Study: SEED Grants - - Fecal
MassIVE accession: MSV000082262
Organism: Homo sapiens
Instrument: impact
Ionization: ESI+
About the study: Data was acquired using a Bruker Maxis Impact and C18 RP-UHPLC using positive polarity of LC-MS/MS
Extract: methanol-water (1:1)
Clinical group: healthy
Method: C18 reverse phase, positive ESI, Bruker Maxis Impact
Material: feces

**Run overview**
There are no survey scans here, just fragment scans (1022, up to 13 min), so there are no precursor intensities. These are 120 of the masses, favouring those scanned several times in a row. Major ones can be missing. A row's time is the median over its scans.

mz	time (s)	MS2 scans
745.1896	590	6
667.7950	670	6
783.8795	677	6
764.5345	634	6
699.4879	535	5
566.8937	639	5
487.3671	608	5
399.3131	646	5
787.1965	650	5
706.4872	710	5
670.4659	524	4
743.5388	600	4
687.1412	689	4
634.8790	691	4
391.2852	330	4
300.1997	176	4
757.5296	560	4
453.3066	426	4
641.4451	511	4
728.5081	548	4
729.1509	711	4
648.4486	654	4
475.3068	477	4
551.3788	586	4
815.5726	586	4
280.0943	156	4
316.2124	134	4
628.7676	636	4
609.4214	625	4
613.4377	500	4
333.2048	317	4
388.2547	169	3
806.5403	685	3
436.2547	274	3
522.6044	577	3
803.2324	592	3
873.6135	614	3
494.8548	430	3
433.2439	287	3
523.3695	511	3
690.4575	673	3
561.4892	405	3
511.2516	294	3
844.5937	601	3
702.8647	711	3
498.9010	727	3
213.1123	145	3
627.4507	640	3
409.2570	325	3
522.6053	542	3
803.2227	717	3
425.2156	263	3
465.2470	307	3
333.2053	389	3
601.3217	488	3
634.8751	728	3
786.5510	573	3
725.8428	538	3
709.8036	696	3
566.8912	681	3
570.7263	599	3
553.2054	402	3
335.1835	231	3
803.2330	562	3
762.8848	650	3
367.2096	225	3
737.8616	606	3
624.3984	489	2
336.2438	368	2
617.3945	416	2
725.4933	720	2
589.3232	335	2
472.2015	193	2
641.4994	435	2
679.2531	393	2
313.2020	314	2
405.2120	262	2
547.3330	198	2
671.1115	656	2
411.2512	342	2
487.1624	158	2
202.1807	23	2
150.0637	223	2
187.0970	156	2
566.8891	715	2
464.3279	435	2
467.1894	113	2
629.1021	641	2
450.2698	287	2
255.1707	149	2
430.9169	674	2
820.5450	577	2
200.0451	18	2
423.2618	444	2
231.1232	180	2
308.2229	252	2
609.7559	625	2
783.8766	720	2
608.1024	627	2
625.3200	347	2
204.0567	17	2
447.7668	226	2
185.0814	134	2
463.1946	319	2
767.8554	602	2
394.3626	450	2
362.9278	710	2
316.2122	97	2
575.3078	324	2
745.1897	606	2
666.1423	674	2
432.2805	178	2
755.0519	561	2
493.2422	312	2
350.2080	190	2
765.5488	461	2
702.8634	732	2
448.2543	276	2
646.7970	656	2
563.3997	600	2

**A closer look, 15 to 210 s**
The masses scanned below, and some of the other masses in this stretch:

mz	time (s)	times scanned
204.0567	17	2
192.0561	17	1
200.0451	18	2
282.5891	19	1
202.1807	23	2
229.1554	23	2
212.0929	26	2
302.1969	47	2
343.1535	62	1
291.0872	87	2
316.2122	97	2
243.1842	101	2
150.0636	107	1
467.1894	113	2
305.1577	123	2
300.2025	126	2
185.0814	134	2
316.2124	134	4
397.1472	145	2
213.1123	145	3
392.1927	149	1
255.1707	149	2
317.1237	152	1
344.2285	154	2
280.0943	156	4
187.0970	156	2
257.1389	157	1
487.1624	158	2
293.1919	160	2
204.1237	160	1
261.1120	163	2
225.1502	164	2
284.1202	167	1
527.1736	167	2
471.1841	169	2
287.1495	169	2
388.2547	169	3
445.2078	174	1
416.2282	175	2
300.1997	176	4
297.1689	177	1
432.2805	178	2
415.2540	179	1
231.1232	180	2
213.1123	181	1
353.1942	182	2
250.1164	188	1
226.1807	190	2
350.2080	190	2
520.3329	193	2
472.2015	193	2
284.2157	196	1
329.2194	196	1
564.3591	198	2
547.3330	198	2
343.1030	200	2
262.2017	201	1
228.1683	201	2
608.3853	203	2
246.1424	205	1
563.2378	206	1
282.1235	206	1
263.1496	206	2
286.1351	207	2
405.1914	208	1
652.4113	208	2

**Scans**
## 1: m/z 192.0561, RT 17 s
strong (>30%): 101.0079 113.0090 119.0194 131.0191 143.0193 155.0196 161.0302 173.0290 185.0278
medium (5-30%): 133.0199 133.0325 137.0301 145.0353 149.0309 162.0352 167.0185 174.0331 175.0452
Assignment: Not annotated.

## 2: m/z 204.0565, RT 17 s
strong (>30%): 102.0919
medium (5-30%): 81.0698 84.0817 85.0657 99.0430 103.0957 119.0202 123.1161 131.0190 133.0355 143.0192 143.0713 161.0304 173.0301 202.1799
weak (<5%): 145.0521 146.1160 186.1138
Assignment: By mass alone: 143.0713 C7H11O3+.

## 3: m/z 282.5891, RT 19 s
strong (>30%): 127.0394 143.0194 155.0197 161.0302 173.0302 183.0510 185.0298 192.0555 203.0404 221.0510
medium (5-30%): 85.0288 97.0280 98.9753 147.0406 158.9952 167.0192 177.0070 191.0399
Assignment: No confident match or formula.

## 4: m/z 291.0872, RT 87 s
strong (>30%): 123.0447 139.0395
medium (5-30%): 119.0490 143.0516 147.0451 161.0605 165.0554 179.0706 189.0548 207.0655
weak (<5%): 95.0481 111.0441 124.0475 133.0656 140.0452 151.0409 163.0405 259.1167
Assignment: Neutral formula C15H14O6 ([M+H]+); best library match epicatechin, SMILES Oc1cc(O)c2c(c1)OC(c1ccc(O)c(O)c1)C(O)C2. The isomer 3`,4,4`,5,7-Pentahydroxyflavan (Oc1cc(O)c2c(c1)OC(c1ccc(O)c(O)c1)CC2O) fits about as well.
Assigned peaks: 207.0655: C11H11O4+ loss of C4H4O2; 189.0548: C11H9O3+; 179.0706: C10H11O3+; 165.0554: C9H9O3+; 163.0405: C9H7O3+; 161.0605: C10H9O2+; 147.0451: C9H7O2+; 139.0395: C7H7O3+; 133.0656: C9H9O+; 123.0447: C7H7O2+; 119.0490: C8H7O+; 111.0441: C6H7O2+

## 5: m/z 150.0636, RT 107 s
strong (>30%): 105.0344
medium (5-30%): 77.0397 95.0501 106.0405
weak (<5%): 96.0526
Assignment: No annotation.

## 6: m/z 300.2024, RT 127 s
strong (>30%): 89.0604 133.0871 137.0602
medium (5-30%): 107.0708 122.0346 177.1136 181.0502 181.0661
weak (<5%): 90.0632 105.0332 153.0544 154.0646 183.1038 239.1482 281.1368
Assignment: C12H26O7, seen as [M+NH4]+; assigned to Hexaethylene glycol, OCCOCCOCCOCCOCCOCCO. (p = 0.93). Likely class: Organooxygen compounds.
Candidates for C12H26O7 [M+NH4]+, with the chance of each: Hexaethylene glycol, OCCOCCOCCOCCOCCOCCO, p=0.93; none of these, p=0.07
Assigned peaks: 153.0544: C8H9O3+; 137.0602: C8H9O2+; 133.0871: C6H13O3+ (piece *CCOCCOCCO); 107.0708: C4H11O3+ (piece *OCCOCCO); 105.0332: C7H5O+; 89.0604: C4H9O2+ (piece *CCOCCO)

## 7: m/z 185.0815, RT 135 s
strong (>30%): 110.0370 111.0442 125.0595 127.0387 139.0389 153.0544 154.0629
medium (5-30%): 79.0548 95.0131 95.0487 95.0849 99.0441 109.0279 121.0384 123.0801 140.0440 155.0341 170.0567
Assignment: The ion is C9H13O4+. (p = 1.00).
Assigned peaks: 155.0341: C7H7O4+ loss of C2H6; 154.0629: C8H10O3+•; 153.0544: C8H9O3+ loss of CH4O; 139.0389: C7H7O3+ loss of C2H6O; 127.0387: C6H7O3+ loss of C3H6O; 125.0595: C7H9O2+ loss of C2H4O2; 123.0801: C8H11O+ loss of CH2O3; 111.0442: C6H7O2+ loss of C3H6O2; 110.0370: C6H6O2+•; 109.0279: C6H5O2+ loss of C3H8O2; 99.0441: C5H7O2+ loss of C4H6O2; 95.0849: C7H11+ loss of C2H2O4; 95.0487: C6H7O+ loss of C3H6O3; 95.0131: C5H3O2+ loss of C4H10O2; 79.0548: C6H7+

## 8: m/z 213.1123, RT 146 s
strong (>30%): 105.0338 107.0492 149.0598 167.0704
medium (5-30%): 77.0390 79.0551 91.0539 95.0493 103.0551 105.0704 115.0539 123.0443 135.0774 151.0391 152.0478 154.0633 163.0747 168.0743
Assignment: The ion is C11H17O4+. (p = 0.99).
Assigned peaks: 167.0704: C9H11O3+ loss of C2H6O; 151.0391: C8H7O3+; 149.0598: C9H9O2+; 123.0443: C7H7O2+ loss of C4H10O2; 115.0539: C9H7+; 107.0492: C7H7O+; 105.0704: C8H9+; 105.0338: C7H5O+; 103.0551: C8H7+; 95.0493: C6H7O+; 91.0539: C7H7+; 79.0551: C6H7+; 77.0390: C6H5+

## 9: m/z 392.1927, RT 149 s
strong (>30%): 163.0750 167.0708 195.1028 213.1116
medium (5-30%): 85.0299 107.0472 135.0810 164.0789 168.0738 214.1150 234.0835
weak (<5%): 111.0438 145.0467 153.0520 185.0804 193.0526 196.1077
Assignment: Likely formula C17H26O9 ([M+NH4]+, ion C17H30NO9+). Another ion of the same compound would help confirm this. (p = 0.83).
Assigned peaks: 195.1028: C11H15O3+; 167.0708: C9H11O3+; 163.0750: C10H11O2+; 135.0810: C9H11O+

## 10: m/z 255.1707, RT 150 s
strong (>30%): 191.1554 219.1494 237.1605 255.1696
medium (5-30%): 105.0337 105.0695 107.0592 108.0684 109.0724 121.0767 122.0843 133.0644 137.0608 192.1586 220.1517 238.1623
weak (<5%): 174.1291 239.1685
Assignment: The ion is C13H23N2O3+. (p = 0.98).
Candidates for C13H22N2O3 [M+H]+, with the chance of each: O=C(O)CCCCCCCCC(O)c1cnc[nH]1 (in silico), p=0.11; none of these, p=0.89
Assigned peaks: 255.1696: C13H23N2O3+ (precursor); 237.1605: C13H21N2O2+ loss of H2O; 219.1494: C13H19N2O+ loss of 2 H2O; 191.1554: C12H19N2+ loss of CH2O2 + H2O; 174.1291: C12H16N+; 137.0608: C8H9O2+; 133.0644: C9H9O+; 121.0767: C7H9N2+; 108.0684: C6H8N2+•; 105.0695: C8H9+; 105.0337: C7H5O+

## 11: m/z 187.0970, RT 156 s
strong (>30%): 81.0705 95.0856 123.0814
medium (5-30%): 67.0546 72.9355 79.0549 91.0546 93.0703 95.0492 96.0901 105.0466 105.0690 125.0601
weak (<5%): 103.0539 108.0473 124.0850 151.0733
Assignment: Likely formula C9H14O4 ([M+H]+, ion C9H15O4+). (p = 0.99).
Assigned peaks: 125.0601: C7H9O2+ loss of C2H6O2; 123.0814: C8H11O+ loss of CH2O2 + H2O; 103.0539: C8H7+; 95.0856: C7H11+ loss of C2H4O4; 95.0492: C6H7O+ loss of C3H8O3; 93.0703: C7H9+ loss of C2H6O4; 91.0546: C7H7+; 81.0705: C6H9+; 79.0549: C6H7+; 67.0546: C5H7+

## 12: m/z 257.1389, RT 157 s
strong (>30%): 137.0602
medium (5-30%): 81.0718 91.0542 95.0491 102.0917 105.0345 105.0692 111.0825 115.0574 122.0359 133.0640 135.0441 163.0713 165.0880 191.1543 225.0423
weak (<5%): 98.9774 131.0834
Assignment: Best ion formula, uncertain: C13H21O5+. The call may need more than this one scan. (p = 0.63).
Assigned peaks: 137.0602: C8H9O2+; 135.0441: C8H7O2+; 105.0345: C7H5O+; 95.0491: C6H7O+; 91.0542: C7H7+

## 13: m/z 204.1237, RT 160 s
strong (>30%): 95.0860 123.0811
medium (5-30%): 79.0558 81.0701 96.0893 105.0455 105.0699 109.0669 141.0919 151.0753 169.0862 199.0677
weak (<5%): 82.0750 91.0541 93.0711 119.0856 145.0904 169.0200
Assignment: Appears at about the same time as scan 11, and the two masses fit one molecule, C9H14O4, as [M+H]+ there and [M+NH4]+ here. So this ion is probably C9H18NO4+.
Assigned peaks: 169.0862: C9H13O3+ loss of H2O + NH3; 151.0753: C9H11O2+ loss of 2 H2O + NH3; 141.0919: C8H13O2+ loss of CH5NO2; 123.0811: C8H11O+; 105.0699: C8H9+; 95.0860: C7H11+; 93.0711: C7H9+; 91.0541: C7H7+; 81.0701: C6H9+

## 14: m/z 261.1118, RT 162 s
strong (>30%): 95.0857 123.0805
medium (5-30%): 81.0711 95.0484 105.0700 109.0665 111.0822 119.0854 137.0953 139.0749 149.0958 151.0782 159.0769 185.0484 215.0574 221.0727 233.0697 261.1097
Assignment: By mass alone: 119.0854 C9H11+, 105.0700 C8H9+, 95.0857 C7H11+, 81.0711 C6H9+.

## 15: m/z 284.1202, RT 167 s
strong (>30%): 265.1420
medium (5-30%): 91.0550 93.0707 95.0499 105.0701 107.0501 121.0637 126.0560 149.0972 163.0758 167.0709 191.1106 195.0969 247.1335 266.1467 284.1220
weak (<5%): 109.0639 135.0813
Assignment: By mass alone: 105.0701 C8H9+, 93.0707 C7H9+, 91.0550 C7H7+.

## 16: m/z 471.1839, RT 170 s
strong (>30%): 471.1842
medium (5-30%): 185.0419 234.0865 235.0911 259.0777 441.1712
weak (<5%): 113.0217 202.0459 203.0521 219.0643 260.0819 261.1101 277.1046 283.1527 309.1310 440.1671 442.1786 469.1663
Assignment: Likely formula C20H32O11 ([M+Na]+, ion C20H32NaO11+). (p = 0.98).
Candidates for C20H32O11 [M+Na]+, with the chance of each: COc1cc(CCCO)cc(OC)c1OC(CO)COC1OC(CO)C(O)C(O)C1O (in silico), p=0.16; COc1cc(OC(CO)COC2OC(CO)C(O)C(O)C2O)c(OC)cc1CCCO, p=0.08; none of these, p=0.76
Assigned peaks: 471.1842: C20H32NaO11+ (precursor); 440.1671: C19H29NaO10+•; 309.1310: C14H22NaO6+; 283.1527: C13H24NaO5+; 277.1046: C13H18NaO5+; 261.1101: C13H18NaO4+; 259.0777: C18H11O2+; 234.0865: C11H15NaO4+•; 219.0643: C10H12NaO4+; 185.0419: C6H10NaO5+; 113.0217: C3H6NaO3+

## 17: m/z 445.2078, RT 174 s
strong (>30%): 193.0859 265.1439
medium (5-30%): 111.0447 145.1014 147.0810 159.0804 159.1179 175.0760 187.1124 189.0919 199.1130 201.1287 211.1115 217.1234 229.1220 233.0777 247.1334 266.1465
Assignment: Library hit: CC(C=CC1(O)C2(C)COC1(C)CC(OC1OC(CO)C(O)C(O)C1O)C2)=CC(=O)O; C21H32O10; [M+H]+. Regioisomers cannot be ruled out by MS2.
Assigned peaks: 265.1439: C15H21O4+; 247.1334: C15H19O3+; 229.1220: C15H17O2+; 217.1234: C14H17O2+; 211.1115: C15H15O+; 201.1287: C14H17O+; 199.1130: C14H15O+; 193.0859: C11H13O3+; 189.0919: C12H13O2+; 187.1124: C13H15O+; 175.0760: C11H11O2+; 159.1179: C12H15+; 159.0804: C11H11O+; 147.0810: C10H11O+; 145.1014: C11H13+; 111.0447: C6H7O2+

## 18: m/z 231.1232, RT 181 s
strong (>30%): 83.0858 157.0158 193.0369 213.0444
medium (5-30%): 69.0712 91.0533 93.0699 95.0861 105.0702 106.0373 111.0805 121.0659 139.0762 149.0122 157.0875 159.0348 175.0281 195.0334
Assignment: Best ion formula, uncertain: C11H19O5+.

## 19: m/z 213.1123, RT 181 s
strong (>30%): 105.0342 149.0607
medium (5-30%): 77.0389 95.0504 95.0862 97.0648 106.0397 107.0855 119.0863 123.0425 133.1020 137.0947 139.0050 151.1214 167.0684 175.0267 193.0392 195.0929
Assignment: Best ion formula, uncertain: C11H17O4+. Another ion of the same compound would help confirm this. (p = 0.81).
Assigned peaks: 149.0607: C9H9O2+; 133.1020: C10H13+ loss of CH4O4; 119.0863: C9H11+ loss of C2H6O4; 107.0855: C8H11+; 105.0342: C7H5O+; 97.0648: C6H9O+; 95.0862: C7H11+; 95.0504: C6H7O+; 77.0389: C6H5+

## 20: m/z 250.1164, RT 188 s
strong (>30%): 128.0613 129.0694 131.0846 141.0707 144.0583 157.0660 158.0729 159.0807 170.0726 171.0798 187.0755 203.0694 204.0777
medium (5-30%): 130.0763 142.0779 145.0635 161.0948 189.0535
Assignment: Not annotated.

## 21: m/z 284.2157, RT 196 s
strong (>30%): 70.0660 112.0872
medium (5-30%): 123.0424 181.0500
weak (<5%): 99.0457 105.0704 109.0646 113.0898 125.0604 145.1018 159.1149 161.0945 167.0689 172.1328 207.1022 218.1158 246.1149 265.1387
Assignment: By mass alone: 112.0872 C5H10N3+, 70.0660 C4H8N+. Possible markers: 70.0660 (proline immonium). Candidate ion formulas, none certain: C15H30N3S+ 0.10.

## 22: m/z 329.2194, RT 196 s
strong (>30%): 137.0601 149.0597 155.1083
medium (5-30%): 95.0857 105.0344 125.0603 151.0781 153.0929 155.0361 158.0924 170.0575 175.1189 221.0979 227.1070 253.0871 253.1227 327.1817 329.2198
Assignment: Likely formula C15H28N4O4 ([M+H]+, ion C15H29N4O4+). This scan alone may not settle the call. (p = 0.92).
Candidates for C15H28N4O4 [M+H]+, with the chance of each: CCCCCC(=O)CCC(=O)NC(CCCNC(=N)N)C(=O)O (in silico), p=0.10; CC(C)CCC(=O)CCC(=O)NC(CCCNC(=N)N)C(=O)O (in silico), p=0.03; none of these, p=0.87
Assigned peaks: 329.2198: C15H29N4O4+ (precursor); 175.1189: C6H15N4O2+; 170.0575: C6H8N3O3+; 158.0924: C6H12N3O2+; 149.0597: C9H9O2+; 137.0601: C8H9O2+; 125.0603: C7H9O2+; 105.0344: C7H5O+; 95.0857: C7H11+

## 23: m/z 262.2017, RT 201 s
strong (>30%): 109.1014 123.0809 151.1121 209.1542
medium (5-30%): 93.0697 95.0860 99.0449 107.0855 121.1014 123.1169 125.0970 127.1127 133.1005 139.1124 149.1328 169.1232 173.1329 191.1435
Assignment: Likely formula C13H24O4 ([M+NH4]+, ion C13H28NO4+). (p = 0.96).
Candidates for C13H24O4 [M+NH4]+, with the chance of each: CC(=O)CCC(O)C1(C)CCC(C(C)(C)O)O1, p=0.11; none of these, p=0.89
Assigned peaks: 209.1542: C13H21O2+ loss of 2 H2O + NH3; 191.1435: C13H19O+; 173.1329: C13H17+; 169.1232: C10H17O2+; 151.1121: C10H15O+; 149.1328: C11H17+; 139.1124: C9H15O+; 127.1127: C8H15O+; 125.0970: C8H13O+; 123.1169: C9H15+; 123.0809: C8H11O+; 121.1014: C9H13+; 109.1014: C8H13+; 107.0855: C8H11+; 99.0449: C5H7O2+; 95.0860: C7H11+; 93.0697: C7H9+

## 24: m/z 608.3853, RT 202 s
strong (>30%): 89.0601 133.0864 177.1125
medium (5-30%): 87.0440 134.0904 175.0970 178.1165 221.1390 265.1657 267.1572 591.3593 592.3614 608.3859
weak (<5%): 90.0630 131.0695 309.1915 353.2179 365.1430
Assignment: Level 3: C26H54O14 | [M+NH4]+ | HO-PEG13-OH or isomer | C(COCCOCCOCCOCCOCCOCCO)OCCOCCOCCOCCOCCOCCO.
Assigned peaks: 608.3859: C26H58NO14+ (precursor); 309.1915: C14H29O7+; 265.1657: C12H25O6+; 221.1390: C10H21O5+; 177.1125: C8H17O4+; 133.0864: C6H13O3+; 89.0601: C4H9O2+; 87.0440: C4H7O2+

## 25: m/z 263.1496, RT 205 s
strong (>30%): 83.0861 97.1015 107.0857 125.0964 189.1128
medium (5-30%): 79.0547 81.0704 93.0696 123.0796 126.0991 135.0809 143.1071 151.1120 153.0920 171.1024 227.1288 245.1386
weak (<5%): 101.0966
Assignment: Level 3: C12H22O6 | [M+H]+ | MG 9:1;O2 or isomer.
Assigned peaks: 245.1386: C12H21O5+ loss of H2O; 227.1288: C12H19O4+ loss of 2 H2O; 189.1128: C9H17O4+ loss of C3H6O2; 171.1024: C9H15O3+ loss of C3H8O3; 153.0920: C9H13O2+; 143.1071: C8H15O2+; 135.0809: C9H11O+; 125.0964: C8H13O+; 107.0857: C8H11+; 97.1015: C7H13+; 93.0696: C7H9+; 83.0861: C6H11+; 81.0704: C6H9+; 79.0547: C6H7+

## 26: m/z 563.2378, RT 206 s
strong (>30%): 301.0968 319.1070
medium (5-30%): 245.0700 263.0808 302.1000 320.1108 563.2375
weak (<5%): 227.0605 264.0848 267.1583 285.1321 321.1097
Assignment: Candidate ion formulas, none certain: C29H36N2NaO8+ 0.21.

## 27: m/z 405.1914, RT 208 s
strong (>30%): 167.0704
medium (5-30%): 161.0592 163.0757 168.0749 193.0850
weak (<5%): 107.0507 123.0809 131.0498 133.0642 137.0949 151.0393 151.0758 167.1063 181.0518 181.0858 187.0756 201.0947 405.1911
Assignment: The ion is C22H29O7+. (p = 1.00).
Assigned peaks: 405.1911: C22H29O7+ (precursor); 187.0756: C12H11O2+; 167.0704: C9H11O3+; 163.0757: C10H11O2+; 131.0498: C9H7O+

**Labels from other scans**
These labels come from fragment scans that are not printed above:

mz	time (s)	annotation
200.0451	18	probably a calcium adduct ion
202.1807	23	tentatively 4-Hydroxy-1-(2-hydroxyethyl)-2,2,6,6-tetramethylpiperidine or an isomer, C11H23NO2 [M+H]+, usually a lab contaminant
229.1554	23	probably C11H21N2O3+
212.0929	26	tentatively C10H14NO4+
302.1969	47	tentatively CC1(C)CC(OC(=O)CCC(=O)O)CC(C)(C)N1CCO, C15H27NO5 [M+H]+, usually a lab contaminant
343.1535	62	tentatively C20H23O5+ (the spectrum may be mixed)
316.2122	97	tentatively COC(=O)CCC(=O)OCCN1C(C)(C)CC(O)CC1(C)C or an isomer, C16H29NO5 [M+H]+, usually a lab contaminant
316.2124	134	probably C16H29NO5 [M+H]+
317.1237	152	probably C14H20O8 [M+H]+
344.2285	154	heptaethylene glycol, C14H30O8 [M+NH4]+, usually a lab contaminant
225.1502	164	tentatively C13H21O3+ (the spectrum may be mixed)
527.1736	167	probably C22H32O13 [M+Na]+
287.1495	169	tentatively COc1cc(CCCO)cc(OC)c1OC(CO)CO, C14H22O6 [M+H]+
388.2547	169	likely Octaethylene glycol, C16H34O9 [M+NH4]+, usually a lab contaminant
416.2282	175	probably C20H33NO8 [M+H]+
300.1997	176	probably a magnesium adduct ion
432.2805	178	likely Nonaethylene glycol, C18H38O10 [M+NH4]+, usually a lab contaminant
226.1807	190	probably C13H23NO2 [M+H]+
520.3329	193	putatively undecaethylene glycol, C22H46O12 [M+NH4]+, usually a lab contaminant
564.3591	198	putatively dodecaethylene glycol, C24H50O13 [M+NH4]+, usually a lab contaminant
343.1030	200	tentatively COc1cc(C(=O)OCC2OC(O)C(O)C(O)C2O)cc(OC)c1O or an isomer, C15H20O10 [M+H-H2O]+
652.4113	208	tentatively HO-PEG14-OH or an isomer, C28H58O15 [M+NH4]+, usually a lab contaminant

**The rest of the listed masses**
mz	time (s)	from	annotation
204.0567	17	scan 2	unassigned
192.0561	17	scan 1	unassigned
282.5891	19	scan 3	unassigned
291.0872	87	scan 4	putatively epicatechin or an isomer, C15H14O6 [M+H]+
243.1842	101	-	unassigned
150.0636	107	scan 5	unassigned
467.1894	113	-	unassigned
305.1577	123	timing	probably [M+Na]+ of the molecule that gives 300.2025 (Hexaethylene glycol), usually a lab contaminant
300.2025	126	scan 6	Hexaethylene glycol, C12H26O7 [M+NH4]+, usually a lab contaminant
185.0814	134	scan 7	C9H13O4+
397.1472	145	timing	probably [M+Na]+ of the molecule that gives 392.1927 (C17H26O9)
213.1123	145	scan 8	C11H17O4+
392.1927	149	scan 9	probably C17H26O9 [M+NH4]+
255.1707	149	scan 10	C13H23N2O3+
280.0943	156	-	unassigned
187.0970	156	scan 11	probably C9H14O4 [M+H]+
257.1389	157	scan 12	tentatively C13H21O5+
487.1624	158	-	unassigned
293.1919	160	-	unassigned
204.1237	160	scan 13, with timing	probably [M+NH4]+ of the molecule that gives 187.0970 (C9H14O4)
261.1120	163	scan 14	unassigned
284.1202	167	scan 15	unassigned
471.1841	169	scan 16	probably C20H32O11 [M+Na]+
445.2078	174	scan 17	putatively CC(C=CC1(O)C2(C)COC1(C)CC(OC1OC(CO)C(O)C(O)C1O)C2)=CC(=O)O or an isomer, C21H32O10 [M+H]+
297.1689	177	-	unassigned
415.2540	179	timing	probably [M+H]+ of the molecule that gives 432.2805 (likely Nonaethylene glycol), usually a lab contaminant
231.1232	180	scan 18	tentatively C11H19O5+
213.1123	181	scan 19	tentatively C11H17O4+
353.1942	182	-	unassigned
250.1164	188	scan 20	unassigned
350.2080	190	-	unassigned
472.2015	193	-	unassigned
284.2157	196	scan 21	unassigned
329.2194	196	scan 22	probably C15H28N4O4 [M+H]+
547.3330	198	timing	probably [M+H]+ of the molecule that gives 564.3591 (putatively dodecaethylene glycol), usually a lab contaminant
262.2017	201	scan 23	probably C13H24O4 [M+NH4]+
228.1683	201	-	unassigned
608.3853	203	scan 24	tentatively HO-PEG13-OH or an isomer, C26H54O14 [M+NH4]+, usually a lab contaminant
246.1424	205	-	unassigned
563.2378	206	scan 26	unassigned
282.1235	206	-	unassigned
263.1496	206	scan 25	tentatively MG 9:1;O2 or an isomer, C12H22O6 [M+H]+
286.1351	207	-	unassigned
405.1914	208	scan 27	C22H29O7+

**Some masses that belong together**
- At 126 s, 2 masses probably come from one molecule, Hexaethylene glycol (C12H26O7), usually a lab contaminant: 300.2025 [M+NH4]+ and 305.1577 [M+Na]+.
- At 149 s, 2 masses probably come from one molecule, C17H26O9: 392.1927 [M+NH4]+ and 397.1472 [M+Na]+.
- At 156 s, 2 masses probably come from one molecule, C9H14O4: 187.0970 [M+H]+ and 204.1237 [M+NH4]+.
- At 178 s, 2 masses probably come from one molecule, likely Nonaethylene glycol (C18H38O10), usually a lab contaminant: 432.2805 [M+NH4]+ and 415.2540 [M+H]+.
- At 198 s, 2 masses probably come from one molecule, putatively dodecaethylene glycol (C24H50O13), usually a lab contaminant: 564.3591 [M+NH4]+ and 547.3330 [M+H]+.